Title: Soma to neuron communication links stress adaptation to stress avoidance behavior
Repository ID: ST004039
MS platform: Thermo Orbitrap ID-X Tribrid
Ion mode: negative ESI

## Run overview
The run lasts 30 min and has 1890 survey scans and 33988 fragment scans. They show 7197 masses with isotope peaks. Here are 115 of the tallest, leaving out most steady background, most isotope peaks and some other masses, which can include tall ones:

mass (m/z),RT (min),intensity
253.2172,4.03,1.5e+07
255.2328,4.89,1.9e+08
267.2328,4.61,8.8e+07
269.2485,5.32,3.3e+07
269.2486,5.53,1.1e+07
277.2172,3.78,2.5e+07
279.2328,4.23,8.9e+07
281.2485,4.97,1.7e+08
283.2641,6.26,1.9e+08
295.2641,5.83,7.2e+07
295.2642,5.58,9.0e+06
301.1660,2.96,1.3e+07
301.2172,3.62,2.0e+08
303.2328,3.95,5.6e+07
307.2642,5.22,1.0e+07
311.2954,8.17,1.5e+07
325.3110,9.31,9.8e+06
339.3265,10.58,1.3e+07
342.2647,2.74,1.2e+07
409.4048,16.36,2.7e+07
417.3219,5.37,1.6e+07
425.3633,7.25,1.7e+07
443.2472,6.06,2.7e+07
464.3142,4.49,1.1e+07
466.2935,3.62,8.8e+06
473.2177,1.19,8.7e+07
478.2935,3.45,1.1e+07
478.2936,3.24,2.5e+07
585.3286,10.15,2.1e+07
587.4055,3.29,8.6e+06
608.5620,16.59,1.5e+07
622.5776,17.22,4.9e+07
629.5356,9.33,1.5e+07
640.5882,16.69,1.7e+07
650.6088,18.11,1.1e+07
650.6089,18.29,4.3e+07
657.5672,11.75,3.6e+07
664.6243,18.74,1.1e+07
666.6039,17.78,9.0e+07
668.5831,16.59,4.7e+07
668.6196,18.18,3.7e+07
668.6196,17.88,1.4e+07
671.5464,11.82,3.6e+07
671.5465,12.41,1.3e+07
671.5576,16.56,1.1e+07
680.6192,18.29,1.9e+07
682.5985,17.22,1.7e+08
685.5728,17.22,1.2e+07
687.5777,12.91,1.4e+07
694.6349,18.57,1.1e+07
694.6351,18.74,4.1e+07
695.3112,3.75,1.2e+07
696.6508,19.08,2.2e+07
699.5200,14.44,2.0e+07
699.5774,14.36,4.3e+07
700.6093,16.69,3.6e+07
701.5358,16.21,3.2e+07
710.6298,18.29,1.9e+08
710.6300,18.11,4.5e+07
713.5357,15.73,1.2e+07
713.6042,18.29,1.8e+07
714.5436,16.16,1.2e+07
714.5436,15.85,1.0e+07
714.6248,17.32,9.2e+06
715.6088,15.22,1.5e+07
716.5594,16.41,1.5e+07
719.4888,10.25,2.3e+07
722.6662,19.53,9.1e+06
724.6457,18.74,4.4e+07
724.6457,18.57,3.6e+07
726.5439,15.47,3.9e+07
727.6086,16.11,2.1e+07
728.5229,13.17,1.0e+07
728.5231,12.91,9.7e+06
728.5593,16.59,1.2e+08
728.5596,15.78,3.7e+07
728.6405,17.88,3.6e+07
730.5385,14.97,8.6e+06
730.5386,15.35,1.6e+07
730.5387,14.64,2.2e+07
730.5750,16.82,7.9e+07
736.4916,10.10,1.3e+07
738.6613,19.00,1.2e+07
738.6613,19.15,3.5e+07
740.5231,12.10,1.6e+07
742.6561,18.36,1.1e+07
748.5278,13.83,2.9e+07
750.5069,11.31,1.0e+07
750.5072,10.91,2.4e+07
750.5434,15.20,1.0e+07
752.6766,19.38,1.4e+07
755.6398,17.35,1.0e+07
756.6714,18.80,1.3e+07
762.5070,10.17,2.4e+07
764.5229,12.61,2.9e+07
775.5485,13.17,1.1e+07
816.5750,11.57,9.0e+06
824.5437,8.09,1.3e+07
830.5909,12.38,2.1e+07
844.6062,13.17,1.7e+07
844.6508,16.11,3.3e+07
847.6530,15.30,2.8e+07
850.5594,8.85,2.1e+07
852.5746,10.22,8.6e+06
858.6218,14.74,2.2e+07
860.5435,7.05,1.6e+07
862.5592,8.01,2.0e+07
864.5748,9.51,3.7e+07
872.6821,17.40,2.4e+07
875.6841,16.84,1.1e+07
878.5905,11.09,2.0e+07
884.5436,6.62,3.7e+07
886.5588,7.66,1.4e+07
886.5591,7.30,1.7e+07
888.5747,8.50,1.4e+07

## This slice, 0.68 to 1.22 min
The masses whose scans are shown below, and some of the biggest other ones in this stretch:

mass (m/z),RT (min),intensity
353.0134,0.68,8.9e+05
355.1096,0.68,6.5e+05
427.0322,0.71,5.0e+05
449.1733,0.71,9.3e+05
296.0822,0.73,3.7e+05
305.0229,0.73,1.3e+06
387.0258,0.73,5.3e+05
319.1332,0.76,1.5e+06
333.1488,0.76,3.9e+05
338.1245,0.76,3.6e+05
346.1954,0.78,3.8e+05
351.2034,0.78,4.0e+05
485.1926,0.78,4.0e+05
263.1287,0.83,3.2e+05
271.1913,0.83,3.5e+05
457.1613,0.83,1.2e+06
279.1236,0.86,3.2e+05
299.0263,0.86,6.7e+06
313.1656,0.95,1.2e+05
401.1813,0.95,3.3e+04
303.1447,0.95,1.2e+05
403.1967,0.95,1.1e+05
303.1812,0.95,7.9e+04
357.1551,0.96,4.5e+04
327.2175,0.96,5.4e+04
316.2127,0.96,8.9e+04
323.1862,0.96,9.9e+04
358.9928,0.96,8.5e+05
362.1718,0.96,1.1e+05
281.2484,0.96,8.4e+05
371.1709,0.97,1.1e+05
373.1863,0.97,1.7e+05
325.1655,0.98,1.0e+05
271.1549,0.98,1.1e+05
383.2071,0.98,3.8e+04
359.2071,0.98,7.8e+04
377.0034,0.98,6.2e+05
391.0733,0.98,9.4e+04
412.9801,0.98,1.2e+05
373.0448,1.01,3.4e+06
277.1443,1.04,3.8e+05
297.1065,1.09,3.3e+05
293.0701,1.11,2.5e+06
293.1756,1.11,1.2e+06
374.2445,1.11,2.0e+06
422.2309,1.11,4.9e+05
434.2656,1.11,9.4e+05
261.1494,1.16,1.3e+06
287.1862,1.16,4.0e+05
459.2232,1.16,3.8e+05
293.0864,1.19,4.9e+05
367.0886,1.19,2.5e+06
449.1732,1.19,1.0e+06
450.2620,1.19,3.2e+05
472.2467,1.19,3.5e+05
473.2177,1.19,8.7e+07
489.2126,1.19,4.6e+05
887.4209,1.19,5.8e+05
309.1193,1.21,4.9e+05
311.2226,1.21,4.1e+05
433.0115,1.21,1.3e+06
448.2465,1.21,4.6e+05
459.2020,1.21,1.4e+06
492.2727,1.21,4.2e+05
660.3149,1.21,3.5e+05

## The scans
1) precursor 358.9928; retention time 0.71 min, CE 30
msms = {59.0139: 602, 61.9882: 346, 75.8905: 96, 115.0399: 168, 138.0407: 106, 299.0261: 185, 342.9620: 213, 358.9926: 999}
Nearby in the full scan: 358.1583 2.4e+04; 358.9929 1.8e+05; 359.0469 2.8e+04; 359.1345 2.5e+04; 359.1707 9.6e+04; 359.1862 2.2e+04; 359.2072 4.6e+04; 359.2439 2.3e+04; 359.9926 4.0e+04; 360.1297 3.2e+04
Unknown. The spectrum may be mixed.

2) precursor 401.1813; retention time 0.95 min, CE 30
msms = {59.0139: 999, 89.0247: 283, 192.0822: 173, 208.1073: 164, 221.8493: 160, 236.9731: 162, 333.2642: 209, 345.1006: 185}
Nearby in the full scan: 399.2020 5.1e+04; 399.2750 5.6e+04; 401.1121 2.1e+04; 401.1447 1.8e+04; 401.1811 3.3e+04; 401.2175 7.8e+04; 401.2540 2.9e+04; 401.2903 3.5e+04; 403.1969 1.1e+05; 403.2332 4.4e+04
Best ion formula, uncertain: C19H29O9-. The spectrum may be mixed.
Peaks: 89.0247 C3H5O3-; 59.0139 C2H3O2-

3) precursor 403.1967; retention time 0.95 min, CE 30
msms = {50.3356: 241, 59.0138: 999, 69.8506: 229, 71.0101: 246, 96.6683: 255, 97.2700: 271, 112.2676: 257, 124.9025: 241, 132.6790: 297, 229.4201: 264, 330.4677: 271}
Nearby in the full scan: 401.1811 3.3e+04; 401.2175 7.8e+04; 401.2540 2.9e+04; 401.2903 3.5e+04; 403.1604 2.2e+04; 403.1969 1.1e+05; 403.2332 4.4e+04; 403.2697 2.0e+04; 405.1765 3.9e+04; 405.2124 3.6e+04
Best ion formula, uncertain: C19H31O9-. Some main peaks are unassigned, so the spectrum may be mixed.

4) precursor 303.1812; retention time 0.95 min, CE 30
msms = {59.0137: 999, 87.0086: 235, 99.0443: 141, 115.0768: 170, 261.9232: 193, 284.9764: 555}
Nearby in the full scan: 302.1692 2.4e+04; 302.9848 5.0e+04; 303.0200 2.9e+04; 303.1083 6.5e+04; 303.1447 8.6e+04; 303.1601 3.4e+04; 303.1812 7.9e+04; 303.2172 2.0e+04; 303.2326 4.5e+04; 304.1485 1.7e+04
The ion is C15H27O6-. This scan alone may not settle the call. The spectrum may be mixed.
Peaks: 115.0768 C6H11O2- (C9H16O4 lost); 99.0443 C5H7O2-; 87.0086 C3H3O3-; 59.0137 C2H3O2-

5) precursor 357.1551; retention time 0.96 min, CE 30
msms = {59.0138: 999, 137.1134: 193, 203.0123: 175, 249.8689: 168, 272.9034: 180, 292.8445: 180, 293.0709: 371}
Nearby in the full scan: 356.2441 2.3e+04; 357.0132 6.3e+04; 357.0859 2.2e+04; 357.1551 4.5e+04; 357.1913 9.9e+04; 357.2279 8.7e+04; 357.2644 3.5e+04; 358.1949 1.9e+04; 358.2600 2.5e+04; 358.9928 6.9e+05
Best ion formula, uncertain: C17H25O8-. This scan alone may not settle the call. The spectrum may be mixed.

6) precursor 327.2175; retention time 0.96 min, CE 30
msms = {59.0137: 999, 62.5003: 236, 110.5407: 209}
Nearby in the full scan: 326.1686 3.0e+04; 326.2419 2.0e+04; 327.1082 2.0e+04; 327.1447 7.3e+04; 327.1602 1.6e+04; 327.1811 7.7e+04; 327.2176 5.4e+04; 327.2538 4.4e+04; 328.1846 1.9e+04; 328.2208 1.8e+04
The ion is C18H31O5-. This scan alone may not settle the call. The spectrum may be mixed.
Peaks: 59.0137 C2H3O2-

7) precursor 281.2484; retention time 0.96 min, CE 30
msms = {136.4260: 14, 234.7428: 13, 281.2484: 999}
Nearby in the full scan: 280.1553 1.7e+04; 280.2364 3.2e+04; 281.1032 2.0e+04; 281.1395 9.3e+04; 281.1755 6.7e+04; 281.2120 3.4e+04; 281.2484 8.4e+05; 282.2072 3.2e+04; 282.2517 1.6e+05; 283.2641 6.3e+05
The ion is C18H33O2-. This scan alone may not settle the call.

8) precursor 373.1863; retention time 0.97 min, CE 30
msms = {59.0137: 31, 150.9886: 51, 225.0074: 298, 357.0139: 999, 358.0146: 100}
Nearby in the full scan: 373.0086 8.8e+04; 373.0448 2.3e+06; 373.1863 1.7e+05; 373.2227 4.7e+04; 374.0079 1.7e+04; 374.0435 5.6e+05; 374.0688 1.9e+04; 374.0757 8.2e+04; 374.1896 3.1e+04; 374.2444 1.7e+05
Best ion formula, uncertain: C18H29O8-. Another ion of the same compound would help confirm this. Some main peaks are unassigned, so the spectrum may be mixed. The spectrum may be mixed.

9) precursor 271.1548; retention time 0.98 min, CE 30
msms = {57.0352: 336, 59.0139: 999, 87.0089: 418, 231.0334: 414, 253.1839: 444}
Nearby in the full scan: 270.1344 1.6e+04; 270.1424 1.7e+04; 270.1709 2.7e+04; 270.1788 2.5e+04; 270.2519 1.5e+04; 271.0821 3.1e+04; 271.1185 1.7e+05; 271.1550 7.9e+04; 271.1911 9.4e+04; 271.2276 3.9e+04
The ion is C14H23O5-.
Peaks: 87.0089 C3H3O3- (C11H20O2 lost); 59.0139 C2H3O2-; 57.0352 C3H5O-

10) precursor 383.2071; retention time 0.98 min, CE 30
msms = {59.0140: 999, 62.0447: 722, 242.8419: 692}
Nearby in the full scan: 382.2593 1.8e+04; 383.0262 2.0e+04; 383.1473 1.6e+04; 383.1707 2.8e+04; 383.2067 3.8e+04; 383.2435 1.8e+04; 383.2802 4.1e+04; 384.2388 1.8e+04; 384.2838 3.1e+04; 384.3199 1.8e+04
Best ion formula, uncertain: C20H31O7-. The spectrum may be mixed.

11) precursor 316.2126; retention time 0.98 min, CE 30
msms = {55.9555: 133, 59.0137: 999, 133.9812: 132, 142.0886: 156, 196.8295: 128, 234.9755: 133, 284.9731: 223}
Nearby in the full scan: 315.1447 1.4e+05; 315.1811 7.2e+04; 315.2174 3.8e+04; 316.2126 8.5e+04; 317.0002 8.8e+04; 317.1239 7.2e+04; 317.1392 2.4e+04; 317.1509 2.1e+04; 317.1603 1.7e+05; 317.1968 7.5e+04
Best ion formula, uncertain: C16H30NO5-. The spectrum may be mixed.
Peaks: 59.0137 C2H3O2-

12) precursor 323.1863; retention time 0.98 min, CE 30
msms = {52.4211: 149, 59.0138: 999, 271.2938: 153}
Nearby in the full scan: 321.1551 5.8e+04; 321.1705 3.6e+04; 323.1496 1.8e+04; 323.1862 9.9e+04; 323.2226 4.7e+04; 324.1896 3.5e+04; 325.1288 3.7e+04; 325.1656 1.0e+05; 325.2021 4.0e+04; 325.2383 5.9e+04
The ion is C18H27O5-. This scan alone may not settle the call.
Peaks: 59.0138 C2H3O2-

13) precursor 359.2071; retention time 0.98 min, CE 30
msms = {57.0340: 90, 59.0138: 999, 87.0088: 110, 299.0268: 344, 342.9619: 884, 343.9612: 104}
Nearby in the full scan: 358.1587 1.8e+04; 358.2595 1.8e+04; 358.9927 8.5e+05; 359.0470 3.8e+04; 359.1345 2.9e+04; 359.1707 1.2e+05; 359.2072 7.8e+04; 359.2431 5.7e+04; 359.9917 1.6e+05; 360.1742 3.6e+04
Best ion formula, uncertain: C18H31O7-. The spectrum may be mixed.

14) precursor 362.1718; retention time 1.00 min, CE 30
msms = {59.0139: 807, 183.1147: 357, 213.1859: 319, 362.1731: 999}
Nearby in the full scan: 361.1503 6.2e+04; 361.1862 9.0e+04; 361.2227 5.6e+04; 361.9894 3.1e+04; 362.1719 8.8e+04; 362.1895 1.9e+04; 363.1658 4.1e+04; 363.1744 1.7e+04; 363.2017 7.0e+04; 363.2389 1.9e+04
Best ion formula, uncertain: C18H24N3O5-.
Peaks: 362.1731 C18H24N3O5- (precursor); 183.1147 C9H15N2O2- (C9H9NO3 lost); 59.0139 C2H3O2-

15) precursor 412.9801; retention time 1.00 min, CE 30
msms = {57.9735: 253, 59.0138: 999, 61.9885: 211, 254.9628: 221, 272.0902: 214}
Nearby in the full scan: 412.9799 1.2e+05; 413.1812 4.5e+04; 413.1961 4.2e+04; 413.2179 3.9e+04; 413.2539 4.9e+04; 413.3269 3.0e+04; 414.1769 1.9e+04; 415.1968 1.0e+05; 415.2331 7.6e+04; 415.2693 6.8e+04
Ranked ion formulas (unconfirmed): C15H14BrN2O5S-, score 0.09. The spectrum may be mixed.

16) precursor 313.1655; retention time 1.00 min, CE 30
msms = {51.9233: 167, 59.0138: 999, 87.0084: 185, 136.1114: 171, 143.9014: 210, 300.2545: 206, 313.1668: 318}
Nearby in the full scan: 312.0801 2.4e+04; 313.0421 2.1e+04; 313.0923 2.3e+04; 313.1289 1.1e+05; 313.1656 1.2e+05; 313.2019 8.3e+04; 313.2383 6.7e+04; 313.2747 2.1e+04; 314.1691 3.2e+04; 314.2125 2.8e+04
The ion is C16H25O6-. This scan alone may not settle the call. The spectrum may be mixed.
Peaks: 313.1668 C16H25O6- (precursor); 87.0084 C3H3O3-; 59.0138 C2H3O2-

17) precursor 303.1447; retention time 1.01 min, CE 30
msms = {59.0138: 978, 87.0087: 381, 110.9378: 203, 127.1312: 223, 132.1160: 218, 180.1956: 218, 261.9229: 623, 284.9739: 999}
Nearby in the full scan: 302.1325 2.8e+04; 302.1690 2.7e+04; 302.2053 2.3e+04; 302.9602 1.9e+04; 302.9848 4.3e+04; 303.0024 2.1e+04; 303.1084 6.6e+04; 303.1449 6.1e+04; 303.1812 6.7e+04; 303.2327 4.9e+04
Best ion formula, uncertain: C14H23O7-. This scan alone may not settle the call. Some main peaks are unassigned, so the spectrum may be mixed. The spectrum may be mixed.

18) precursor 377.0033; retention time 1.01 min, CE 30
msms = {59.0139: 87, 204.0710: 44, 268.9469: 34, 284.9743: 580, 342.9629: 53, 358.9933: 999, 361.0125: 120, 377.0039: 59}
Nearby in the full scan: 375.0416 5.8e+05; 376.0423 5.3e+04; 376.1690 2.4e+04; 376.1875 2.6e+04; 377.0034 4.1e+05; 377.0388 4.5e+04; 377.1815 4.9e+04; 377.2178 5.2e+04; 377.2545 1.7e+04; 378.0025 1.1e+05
Precursor loses H2O to 358.9933.

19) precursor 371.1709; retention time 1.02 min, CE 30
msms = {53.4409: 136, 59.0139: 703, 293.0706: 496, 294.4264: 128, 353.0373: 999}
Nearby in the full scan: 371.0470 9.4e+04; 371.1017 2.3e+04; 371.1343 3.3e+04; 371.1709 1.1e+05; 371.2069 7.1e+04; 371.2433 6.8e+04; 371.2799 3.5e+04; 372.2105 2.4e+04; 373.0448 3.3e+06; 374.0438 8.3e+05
The ion is C18H27O8-. Another ion of the same compound would help confirm this. Some main peaks are unassigned, so the spectrum may be mixed. The spectrum may be mixed.

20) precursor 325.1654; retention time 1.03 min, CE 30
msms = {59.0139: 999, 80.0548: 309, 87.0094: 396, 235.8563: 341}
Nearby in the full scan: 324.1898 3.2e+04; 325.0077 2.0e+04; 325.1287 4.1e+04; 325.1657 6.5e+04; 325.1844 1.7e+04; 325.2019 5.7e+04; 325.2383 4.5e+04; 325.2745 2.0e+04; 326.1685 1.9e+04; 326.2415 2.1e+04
The ion is C17H25O6-.
Peaks: 87.0094 C3H3O3-; 59.0139 C2H3O2-

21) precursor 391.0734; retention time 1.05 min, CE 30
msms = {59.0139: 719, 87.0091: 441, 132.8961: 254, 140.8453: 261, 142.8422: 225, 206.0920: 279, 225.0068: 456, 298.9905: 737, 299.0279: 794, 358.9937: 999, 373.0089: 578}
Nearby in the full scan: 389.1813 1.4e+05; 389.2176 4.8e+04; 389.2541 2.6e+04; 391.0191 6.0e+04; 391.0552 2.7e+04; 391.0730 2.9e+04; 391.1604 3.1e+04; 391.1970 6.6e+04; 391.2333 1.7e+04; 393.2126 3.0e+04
Not annotated. The spectrum may be mixed.

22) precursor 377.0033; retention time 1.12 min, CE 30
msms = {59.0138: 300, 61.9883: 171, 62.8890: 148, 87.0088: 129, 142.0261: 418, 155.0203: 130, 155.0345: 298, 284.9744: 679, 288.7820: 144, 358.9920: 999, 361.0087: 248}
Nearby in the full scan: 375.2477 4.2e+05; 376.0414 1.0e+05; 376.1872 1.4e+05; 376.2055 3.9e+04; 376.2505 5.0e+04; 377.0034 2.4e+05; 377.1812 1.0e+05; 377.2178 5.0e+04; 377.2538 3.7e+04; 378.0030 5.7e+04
Precursor loses H2O to 358.9920. The spectrum may be mixed.

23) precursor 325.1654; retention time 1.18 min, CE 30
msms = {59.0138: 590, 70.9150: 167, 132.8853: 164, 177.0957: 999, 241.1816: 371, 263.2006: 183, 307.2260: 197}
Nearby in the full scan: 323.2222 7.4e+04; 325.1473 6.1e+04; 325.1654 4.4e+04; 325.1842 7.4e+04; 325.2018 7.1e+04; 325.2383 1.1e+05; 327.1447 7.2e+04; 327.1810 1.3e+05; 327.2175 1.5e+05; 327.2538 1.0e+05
Best ion formula, uncertain: C17H25O6-. This scan alone may not settle the call. The spectrum may be mixed.

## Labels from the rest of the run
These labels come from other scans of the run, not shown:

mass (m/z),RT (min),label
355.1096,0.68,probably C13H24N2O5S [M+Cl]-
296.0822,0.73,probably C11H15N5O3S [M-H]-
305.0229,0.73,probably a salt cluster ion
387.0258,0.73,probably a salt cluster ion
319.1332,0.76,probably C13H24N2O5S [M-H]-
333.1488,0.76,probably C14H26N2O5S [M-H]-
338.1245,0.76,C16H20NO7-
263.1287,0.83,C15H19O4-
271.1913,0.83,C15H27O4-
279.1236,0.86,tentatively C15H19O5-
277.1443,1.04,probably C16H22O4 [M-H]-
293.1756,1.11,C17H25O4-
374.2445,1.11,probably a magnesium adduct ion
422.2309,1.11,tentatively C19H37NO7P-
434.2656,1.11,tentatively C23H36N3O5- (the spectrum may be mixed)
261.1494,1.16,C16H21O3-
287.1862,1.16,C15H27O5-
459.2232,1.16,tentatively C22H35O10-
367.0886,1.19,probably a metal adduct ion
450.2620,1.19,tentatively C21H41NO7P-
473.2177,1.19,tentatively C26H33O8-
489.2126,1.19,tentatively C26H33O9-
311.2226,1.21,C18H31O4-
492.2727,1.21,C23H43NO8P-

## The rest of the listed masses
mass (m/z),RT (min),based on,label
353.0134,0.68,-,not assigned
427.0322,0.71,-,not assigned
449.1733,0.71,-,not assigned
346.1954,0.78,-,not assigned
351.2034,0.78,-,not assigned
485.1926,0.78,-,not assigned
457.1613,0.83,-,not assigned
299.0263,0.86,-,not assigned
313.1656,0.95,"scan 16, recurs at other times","probably C16H25O6- (the spectrum may be mixed) (perhaps background, or a peak's tail)"
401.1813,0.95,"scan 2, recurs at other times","tentatively C19H29O9- (the spectrum may be mixed) (perhaps background, or a peak's tail)"
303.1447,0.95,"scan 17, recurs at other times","tentatively C14H23O7- (the spectrum may be mixed) (perhaps background, or a peak's tail)"
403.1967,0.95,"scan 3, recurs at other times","tentatively C19H31O9- (the spectrum may be mixed) (perhaps background, or a peak's tail)"
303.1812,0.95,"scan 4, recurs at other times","probably C15H27O6- (the spectrum may be mixed) (perhaps background, or a peak's tail)"
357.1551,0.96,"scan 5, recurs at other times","tentatively C17H25O8- (the spectrum may be mixed) (perhaps background, or a peak's tail)"
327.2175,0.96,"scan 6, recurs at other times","probably C18H31O5- (the spectrum may be mixed) (perhaps background, or a peak's tail)"
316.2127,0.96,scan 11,tentatively C16H30NO5- (the spectrum may be mixed)
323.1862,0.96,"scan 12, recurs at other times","probably C18H27O5- (perhaps background, or a peak's tail)"
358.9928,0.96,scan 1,not assigned
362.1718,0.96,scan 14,tentatively C18H24N3O5-
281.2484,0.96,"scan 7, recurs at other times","probably C18H33O2- (perhaps background, or a peak's tail)"
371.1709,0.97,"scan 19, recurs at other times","probably C18H27O8- (the spectrum may be mixed) (perhaps background, or a peak's tail)"
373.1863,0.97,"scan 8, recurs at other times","tentatively C18H29O8- (the spectrum may be mixed) (perhaps background, or a peak's tail)"
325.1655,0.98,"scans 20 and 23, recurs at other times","C17H25O6- (perhaps background, or a peak's tail)"
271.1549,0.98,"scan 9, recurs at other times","C14H23O5- (perhaps background, or a peak's tail)"
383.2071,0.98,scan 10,tentatively C20H31O7- (the spectrum may be mixed)
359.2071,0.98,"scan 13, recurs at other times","tentatively C18H31O7- (the spectrum may be mixed) (perhaps background, or a peak's tail)"
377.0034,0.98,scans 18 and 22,not assigned
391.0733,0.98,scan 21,not assigned
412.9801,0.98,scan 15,not assigned
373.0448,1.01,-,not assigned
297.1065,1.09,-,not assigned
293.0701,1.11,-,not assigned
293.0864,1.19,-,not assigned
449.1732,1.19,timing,probably [M+Cl]- of the molecule that gives 473.2177 (tentatively C24H30O6)
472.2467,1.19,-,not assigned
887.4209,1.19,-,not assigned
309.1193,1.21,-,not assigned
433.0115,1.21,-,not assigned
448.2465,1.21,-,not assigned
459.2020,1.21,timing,probably [M+HCOO]- of the molecule that gives 473.2177 (tentatively C24H30O6)
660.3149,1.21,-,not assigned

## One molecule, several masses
- At 1.19 min, 3 masses probably come from one molecule, C24H30O6: 473.2177 [M+CH3COO]-, 459.2020 [M+HCOO]- and 449.1732 [M+Cl]-.